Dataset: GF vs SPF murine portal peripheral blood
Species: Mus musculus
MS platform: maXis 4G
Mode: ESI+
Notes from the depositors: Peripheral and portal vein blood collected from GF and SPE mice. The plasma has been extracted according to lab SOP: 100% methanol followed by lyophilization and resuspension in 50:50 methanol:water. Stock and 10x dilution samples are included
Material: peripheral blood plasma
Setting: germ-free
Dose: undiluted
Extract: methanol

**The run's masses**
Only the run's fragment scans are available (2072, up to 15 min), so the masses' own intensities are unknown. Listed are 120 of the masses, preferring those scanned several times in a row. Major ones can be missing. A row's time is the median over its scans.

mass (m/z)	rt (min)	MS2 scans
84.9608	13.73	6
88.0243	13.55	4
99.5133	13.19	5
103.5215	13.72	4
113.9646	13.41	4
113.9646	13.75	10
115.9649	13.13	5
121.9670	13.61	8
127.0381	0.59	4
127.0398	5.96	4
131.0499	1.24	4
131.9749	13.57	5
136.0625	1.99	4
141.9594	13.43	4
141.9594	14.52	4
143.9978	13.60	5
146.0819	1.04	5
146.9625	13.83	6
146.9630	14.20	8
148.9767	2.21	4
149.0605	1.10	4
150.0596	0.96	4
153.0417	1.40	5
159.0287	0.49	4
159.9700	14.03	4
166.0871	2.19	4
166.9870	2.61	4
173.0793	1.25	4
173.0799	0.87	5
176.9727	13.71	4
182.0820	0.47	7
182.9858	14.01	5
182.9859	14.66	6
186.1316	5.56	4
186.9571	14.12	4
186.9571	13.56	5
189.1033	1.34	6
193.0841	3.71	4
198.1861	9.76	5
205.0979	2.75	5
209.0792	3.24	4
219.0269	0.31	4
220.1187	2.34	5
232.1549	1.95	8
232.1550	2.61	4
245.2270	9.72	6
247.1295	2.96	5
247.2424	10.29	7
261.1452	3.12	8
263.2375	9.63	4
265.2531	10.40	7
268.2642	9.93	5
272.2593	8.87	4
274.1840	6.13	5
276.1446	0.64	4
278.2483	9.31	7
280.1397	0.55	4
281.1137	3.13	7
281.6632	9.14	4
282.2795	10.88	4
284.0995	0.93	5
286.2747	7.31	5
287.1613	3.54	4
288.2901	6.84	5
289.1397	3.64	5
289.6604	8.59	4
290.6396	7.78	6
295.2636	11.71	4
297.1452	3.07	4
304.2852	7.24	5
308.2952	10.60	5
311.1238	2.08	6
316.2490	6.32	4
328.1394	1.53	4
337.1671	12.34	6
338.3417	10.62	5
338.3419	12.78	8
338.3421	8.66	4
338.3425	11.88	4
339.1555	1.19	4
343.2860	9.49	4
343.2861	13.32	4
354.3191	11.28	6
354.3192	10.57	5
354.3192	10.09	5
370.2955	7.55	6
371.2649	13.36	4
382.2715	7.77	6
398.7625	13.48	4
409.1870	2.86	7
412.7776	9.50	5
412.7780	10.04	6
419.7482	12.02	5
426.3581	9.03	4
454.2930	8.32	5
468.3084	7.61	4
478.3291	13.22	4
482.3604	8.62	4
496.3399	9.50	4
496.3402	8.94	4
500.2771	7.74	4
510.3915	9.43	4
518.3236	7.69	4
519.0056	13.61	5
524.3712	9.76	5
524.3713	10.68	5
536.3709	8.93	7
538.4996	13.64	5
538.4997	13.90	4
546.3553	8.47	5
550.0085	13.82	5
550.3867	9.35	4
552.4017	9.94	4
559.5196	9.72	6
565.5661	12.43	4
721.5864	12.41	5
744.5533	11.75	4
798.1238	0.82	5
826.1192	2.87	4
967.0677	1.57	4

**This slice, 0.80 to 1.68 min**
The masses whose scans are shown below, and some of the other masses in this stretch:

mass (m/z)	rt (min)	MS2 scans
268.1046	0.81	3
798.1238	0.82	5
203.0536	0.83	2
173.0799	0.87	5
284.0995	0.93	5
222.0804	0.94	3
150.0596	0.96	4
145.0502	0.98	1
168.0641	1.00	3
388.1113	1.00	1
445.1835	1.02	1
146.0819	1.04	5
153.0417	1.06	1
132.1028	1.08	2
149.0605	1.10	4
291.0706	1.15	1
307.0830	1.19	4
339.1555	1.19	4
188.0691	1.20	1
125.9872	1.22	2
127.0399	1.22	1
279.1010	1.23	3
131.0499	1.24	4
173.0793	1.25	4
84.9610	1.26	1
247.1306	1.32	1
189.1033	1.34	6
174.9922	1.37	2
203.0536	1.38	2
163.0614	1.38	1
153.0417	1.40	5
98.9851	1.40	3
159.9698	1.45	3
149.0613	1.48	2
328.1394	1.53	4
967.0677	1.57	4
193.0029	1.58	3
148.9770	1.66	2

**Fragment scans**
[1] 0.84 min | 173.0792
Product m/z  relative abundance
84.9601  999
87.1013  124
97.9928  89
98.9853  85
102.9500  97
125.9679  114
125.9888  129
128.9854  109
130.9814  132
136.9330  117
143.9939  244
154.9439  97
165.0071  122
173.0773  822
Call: Likely inorganic or metal-containing ion. A better scan would help confirm this.

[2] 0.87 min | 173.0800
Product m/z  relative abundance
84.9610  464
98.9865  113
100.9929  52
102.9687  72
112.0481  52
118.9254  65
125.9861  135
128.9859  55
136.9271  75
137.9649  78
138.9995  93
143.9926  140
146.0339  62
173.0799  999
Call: Likely inorganic or metal-containing ion. A better scan would help confirm this.

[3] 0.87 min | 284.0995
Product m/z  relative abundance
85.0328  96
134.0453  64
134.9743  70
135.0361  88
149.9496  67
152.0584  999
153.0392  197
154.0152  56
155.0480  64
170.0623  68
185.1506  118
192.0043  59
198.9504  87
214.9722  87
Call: Likely formula C10H13N5O5 ([M+H]+, ion C10H14N5O5+). Class: Purine nucleosides.
Assigned peaks: 134.0453 C4H8NO4+; 152.0584 C5H6N5O+; 154.0152 C6H4NO4+

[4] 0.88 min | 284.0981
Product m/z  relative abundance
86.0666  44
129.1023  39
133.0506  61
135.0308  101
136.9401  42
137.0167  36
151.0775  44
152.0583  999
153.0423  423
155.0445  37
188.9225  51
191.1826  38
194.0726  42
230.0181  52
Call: Likely formula C10H13N5O5 ([M+H]+, ion C10H14N5O5+). A better scan would help confirm this.
Candidates for C10H13N5O5 [M+H]+, with the chance of each: Guanosine, Nc1nc2c(ncn2C2OC(CO)C(O)C2O)c(=O)[nH]1: 24%; Crotonoside, Nc1nc(O)nc2c1ncn2C1OC(CO)C(O)C1O: 9%; 7-beta-Ribofuranosylguanine, Nc1nc2ncn(C3OC(CO)C(O)C3O)c2c(=O)[nH]1: 4%; other: 63%
Assigned peaks: 133.0506 C5H9O4+; 135.0308 C5H3N4O+; 152.0583 C5H6N5O+; 153.0423 C5H5N4O2+

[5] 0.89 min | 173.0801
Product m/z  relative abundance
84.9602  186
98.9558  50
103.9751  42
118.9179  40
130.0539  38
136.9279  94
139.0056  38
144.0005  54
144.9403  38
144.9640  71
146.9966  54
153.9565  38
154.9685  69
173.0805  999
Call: Likely inorganic or metal-containing ion. A better scan would help confirm this.

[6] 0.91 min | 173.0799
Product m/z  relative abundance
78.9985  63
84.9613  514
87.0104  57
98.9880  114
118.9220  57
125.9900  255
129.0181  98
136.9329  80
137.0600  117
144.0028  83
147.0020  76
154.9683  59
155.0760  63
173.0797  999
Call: Likely inorganic or metal-containing ion. A better scan would help confirm this.

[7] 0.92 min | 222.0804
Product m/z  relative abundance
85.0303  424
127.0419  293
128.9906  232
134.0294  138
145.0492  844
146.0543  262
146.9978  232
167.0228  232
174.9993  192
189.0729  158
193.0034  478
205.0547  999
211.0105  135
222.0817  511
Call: Ion formula probably C8H16NO4S+. The call may need more than this one scan.

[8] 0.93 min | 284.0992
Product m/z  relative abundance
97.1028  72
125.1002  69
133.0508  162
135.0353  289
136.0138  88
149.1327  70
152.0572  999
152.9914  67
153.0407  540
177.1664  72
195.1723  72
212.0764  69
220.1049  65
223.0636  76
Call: Likely formula C10H13N5O5 ([M+H]+, ion C10H14N5O5+). Class: Purine nucleosides.
Candidates for C10H13N5O5 [M+H]+, with the chance of each: Guanosine, Nc1nc2c(ncn2C2OC(CO)C(O)C2O)c(=O)[nH]1: 26%; Crotonoside, Nc1nc(O)nc2c1ncn2C1OC(CO)C(O)C1O: 10%; 7-beta-Ribofuranosylguanine, Nc1nc2ncn(C3OC(CO)C(O)C3O)c2c(=O)[nH]1: 4%; other: 60%
Assigned peaks: 152.0572 C5H6N5O+; 153.0407 C5H5N4O2+

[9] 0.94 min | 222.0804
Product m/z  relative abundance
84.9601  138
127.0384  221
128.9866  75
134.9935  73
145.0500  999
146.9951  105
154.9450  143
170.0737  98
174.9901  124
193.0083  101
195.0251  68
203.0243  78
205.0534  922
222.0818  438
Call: Ion formula probably C8H16NO4S+. The call may need more than this one scan.
Assigned peaks: 145.0500 C6H9O4+ loss of C2H7NS; 205.0534 C8H13O4S+ loss of NH3; 222.0818 C8H16NO4S+ precursor

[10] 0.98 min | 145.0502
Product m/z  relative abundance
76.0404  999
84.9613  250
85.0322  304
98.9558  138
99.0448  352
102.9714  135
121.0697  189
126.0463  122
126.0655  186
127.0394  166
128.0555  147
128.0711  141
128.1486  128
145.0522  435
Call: Ion formula probably C6H9O4+. A better scan would help confirm this. Some main peaks are unassigned, so the spectrum may be mixed.

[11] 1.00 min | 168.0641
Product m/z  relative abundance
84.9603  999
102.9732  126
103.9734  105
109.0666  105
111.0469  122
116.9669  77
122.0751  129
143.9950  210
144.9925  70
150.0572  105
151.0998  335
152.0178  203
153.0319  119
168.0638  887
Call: Ion formula probably C6H11NNaO3+. Another ion of the same compound would help confirm this. Some main peaks are unassigned, so the spectrum may be mixed.

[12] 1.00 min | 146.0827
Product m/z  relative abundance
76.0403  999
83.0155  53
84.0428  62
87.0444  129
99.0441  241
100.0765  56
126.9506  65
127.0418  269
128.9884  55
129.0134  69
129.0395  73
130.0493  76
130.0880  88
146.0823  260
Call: Low-mass fragments fit 100.0765 C5H10NO+, 87.0444 C4H7O2+, 76.0403 C2H6NO2+.

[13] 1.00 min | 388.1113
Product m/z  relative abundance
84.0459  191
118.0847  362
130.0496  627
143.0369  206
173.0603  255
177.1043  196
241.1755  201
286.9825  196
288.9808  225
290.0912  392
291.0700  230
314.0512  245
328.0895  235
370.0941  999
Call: Unassigned.

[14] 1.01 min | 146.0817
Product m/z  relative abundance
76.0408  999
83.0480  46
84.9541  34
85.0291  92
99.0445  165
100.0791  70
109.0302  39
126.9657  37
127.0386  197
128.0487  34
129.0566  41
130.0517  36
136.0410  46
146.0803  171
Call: Ion formula probably C6H12NO3+. A better scan would help confirm this.

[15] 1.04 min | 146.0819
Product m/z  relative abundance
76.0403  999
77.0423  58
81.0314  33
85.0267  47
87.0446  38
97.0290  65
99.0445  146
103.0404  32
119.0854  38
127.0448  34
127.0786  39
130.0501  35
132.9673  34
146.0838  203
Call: Ion formula probably C6H12NO3+. A better scan would help confirm this.
Assigned peaks: 76.0403 C2H6NO2+ loss of C4H6O; 97.0290 C5H5O2+; 99.0445 C5H7O2+ loss of CH5NO; 146.0838 C6H12NO3+ precursor

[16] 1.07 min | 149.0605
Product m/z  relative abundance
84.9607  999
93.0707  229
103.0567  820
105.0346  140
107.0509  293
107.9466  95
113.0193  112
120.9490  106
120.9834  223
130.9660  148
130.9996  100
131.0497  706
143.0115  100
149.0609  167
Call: Ion formula probably C9H9O2+. A better scan would help confirm this. Some main peaks are unassigned, so the spectrum may be mixed.

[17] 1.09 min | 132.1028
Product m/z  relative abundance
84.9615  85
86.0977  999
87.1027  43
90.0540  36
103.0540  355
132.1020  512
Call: Tentatively Leucine, CC(C)CC(N)C(=O)O or a related isomer (C6H13NO2, [M+H]+). Class: Carboxylic acids and derivatives.
Assigned peaks: 86.0977 C5H12N+ loss of CH2O2; 132.1020 C6H14NO2+ precursor

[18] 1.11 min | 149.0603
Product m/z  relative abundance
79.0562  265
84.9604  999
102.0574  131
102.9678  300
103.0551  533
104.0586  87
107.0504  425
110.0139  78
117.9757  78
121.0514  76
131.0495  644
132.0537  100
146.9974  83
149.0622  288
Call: Ion formula C9H9O2+; adduct and structure open. A better scan would help confirm this.

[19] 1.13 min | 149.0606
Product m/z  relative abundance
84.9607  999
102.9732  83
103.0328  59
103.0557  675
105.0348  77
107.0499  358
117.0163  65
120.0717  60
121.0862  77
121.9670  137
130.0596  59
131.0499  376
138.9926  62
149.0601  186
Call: Losses from the precursor: H2O to 131.0499, C2H2O to 107.0499, CH2O2 to 103.0557. Low-mass fragments fit 107.0499 C7H7O+.

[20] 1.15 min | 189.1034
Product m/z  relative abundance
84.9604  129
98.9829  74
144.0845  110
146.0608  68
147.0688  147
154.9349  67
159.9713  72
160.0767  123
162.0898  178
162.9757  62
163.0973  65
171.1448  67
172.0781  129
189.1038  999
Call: Losses from the precursor: NH3 to 172.0781.

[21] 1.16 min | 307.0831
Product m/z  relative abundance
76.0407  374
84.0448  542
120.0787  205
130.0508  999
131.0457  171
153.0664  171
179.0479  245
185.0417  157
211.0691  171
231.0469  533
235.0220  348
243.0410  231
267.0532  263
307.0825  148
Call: Low-mass fragments fit 130.0508 C5H8NO3+, 84.0448 C4H6NO+.

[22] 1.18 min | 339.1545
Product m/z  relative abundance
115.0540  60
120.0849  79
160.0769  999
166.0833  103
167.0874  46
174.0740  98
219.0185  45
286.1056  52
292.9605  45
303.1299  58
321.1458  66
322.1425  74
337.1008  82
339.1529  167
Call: Likely formula C16H22N2O6 ([M+H]+, ion C16H23N2O6+). A better scan would help confirm this.
Candidates for C16H22N2O6 [M+H]+, with the chance of each: Desoxyfructo-serotonin, O=C(CNCCc1c[nH]c2ccc(O)cc12)C(O)C(O)C(O)CO: 27%; Oc1ccc2[nH]cc(CCNCC3(O)OCC(O)C(O)C3O)c2c1: 5%; other: 68%
Assigned peaks: 115.0540 C9H7+; 160.0769 C10H10NO+; 321.1458 C16H21N2O5+ loss of H2O

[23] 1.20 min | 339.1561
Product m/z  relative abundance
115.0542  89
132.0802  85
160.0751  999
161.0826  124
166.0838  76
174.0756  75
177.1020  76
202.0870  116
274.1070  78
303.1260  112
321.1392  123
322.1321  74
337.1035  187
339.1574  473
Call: Ion formula probably C16H23N2O6+. A better scan would help confirm this.

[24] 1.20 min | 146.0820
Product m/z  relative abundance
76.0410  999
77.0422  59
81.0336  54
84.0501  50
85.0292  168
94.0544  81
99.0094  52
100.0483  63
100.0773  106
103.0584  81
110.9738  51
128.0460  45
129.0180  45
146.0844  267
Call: Ion formula probably C6H12NO3+. A better scan would help confirm this. Some main peaks are unassigned, so the spectrum may be mixed.

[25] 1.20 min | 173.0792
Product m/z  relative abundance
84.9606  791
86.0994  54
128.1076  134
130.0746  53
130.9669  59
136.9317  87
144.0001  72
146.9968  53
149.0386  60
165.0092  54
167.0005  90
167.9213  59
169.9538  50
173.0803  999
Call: Likely inorganic or metal-containing ion. A better scan would help confirm this.

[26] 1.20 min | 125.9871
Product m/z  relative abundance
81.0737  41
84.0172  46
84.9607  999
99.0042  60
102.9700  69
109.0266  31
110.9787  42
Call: Likely inorganic or metal-containing ion.

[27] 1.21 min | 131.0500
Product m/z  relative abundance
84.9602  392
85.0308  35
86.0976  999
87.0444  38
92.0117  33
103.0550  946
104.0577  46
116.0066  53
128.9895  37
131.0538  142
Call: Losses from the precursor: CO to 103.0550. Low-mass fragments fit 103.0550 C8H7+.

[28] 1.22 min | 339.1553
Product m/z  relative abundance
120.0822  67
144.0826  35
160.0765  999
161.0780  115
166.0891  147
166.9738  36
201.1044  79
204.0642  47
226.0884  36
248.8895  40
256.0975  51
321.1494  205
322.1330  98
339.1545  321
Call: Likely formula C16H22N2O6 ([M+H]+, ion C16H23N2O6+). A better scan would help confirm this.
Candidates for C16H22N2O6 [M+H]+, with the chance of each: Desoxyfructo-serotonin, O=C(CNCCc1c[nH]c2ccc(O)cc12)C(O)C(O)C(O)CO: 10%; Oc1ccc2[nH]cc(CCNCC3(O)OCC(O)C(O)C3O)c2c1: 5%; other: 85%
Assigned peaks: 120.0822 C8H10N+; 160.0765 C10H10NO+; 256.0975 C15H14NO3+; 339.1545 C16H23N2O6+ precursor

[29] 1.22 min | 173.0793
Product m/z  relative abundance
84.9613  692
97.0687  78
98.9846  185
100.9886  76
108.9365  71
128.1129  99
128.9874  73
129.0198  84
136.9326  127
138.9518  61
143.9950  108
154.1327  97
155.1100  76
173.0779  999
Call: Likely inorganic or metal-containing ion. A better scan would help confirm this.

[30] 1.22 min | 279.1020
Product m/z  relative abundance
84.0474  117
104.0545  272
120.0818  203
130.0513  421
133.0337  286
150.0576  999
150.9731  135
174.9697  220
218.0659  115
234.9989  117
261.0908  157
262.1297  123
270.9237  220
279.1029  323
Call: Ion formula C10H19N2O5S+; adduct and structure open. A better scan would help confirm this.

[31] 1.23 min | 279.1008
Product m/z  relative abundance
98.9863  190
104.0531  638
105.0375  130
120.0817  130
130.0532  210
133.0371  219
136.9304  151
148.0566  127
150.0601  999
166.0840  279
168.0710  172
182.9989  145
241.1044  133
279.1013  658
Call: Tentatively gamma-Glutamylmethionine, CSCCC(NC(=O)CCC(N)C(=O)O)C(=O)O (C10H18N2O5S, [M+H]+). Class: Carboxylic acids and derivatives.
Candidates for C10H18N2O5S [M+H]+, with the chance of each: gamma-Glutamylmethionine, CSCCC(NC(=O)CCC(N)C(=O)O)C(=O)O: 53%; other: 47%
Assigned peaks: 104.0531 C4H10NS+; 105.0375 C4H9OS+; 120.0817 C8H10N+; 130.0532 C8H6N2+•; 150.0601 C5H12NO2S+; 182.9989 C7H5NO3S+•; 279.1013 C10H19N2O5S+ precursor

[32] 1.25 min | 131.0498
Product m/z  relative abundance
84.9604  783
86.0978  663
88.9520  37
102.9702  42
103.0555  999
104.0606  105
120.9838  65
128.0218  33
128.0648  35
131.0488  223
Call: Losses from the precursor: CO to 103.0555. Low-mass fragments fit 103.0555 C8H7+.

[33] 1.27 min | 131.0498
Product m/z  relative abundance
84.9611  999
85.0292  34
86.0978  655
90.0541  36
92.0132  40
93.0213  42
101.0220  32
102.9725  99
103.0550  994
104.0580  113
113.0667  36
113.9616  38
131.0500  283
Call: Losses from the precursor: CO to 103.0550. Low-mass fragments fit 103.0550 C8H7+.

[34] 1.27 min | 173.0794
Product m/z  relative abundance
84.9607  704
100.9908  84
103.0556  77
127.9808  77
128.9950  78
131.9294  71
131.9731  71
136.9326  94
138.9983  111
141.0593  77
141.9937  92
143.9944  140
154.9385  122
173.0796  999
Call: Likely inorganic or metal-containing ion. A better scan would help confirm this.

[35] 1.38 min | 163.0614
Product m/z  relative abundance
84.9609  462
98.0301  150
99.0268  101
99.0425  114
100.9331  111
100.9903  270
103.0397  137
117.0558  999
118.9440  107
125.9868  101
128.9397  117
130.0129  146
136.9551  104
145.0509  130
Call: Losses from the precursor: H2O to 145.0509, CH2O2 to 117.0558, C2H4O2 to 103.0397. Low-mass fragments fit 117.0558 C5H9O3+, 103.0397 C4H7O3+.

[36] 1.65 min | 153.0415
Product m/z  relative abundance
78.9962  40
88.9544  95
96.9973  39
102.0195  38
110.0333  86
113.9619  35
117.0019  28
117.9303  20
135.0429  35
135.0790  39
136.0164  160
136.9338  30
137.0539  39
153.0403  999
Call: Ion formula probably C5H5N4O2+. A better scan would help confirm this.

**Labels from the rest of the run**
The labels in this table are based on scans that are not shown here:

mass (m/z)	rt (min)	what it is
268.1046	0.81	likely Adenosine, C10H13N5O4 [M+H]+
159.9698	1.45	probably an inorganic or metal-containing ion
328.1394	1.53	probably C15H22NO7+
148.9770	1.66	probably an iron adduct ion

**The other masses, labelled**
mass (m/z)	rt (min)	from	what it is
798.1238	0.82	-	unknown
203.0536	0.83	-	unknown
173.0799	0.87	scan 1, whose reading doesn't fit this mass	unknown
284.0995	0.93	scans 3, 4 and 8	probably C10H13N5O5 [M+H]+
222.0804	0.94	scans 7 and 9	tentatively C8H16NO4S+
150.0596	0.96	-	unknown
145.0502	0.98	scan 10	tentatively C6H9O4+ (the spectrum may be mixed)
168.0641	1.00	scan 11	tentatively C6H11NNaO3+ (the spectrum may be mixed)
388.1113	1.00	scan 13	unknown
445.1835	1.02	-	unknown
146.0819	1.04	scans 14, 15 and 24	tentatively C6H12NO3+
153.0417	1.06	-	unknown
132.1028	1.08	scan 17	tentatively Leucine or an isomer, C6H13NO2 [M+H]+
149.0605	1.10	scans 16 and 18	tentatively C9H9O2+ (the spectrum may be mixed)
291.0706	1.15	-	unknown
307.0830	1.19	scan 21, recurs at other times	unknown (perhaps background, or a peak's tail)
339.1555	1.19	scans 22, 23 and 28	probably C16H22N2O6 [M+H]+
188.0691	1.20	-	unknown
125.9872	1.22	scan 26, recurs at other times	probably an inorganic or metal-containing ion (perhaps background, or a peak's tail)
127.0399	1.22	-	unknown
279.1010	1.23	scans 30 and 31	tentatively gamma-Glutamylmethionine, C10H18N2O5S [M+H]+
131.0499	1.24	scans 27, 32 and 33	unknown
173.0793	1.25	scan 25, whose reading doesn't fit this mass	unknown
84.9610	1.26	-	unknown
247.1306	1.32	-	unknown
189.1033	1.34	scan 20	unknown
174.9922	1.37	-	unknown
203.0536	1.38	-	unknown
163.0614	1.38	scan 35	unknown
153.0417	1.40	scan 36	tentatively C5H5N4O2+
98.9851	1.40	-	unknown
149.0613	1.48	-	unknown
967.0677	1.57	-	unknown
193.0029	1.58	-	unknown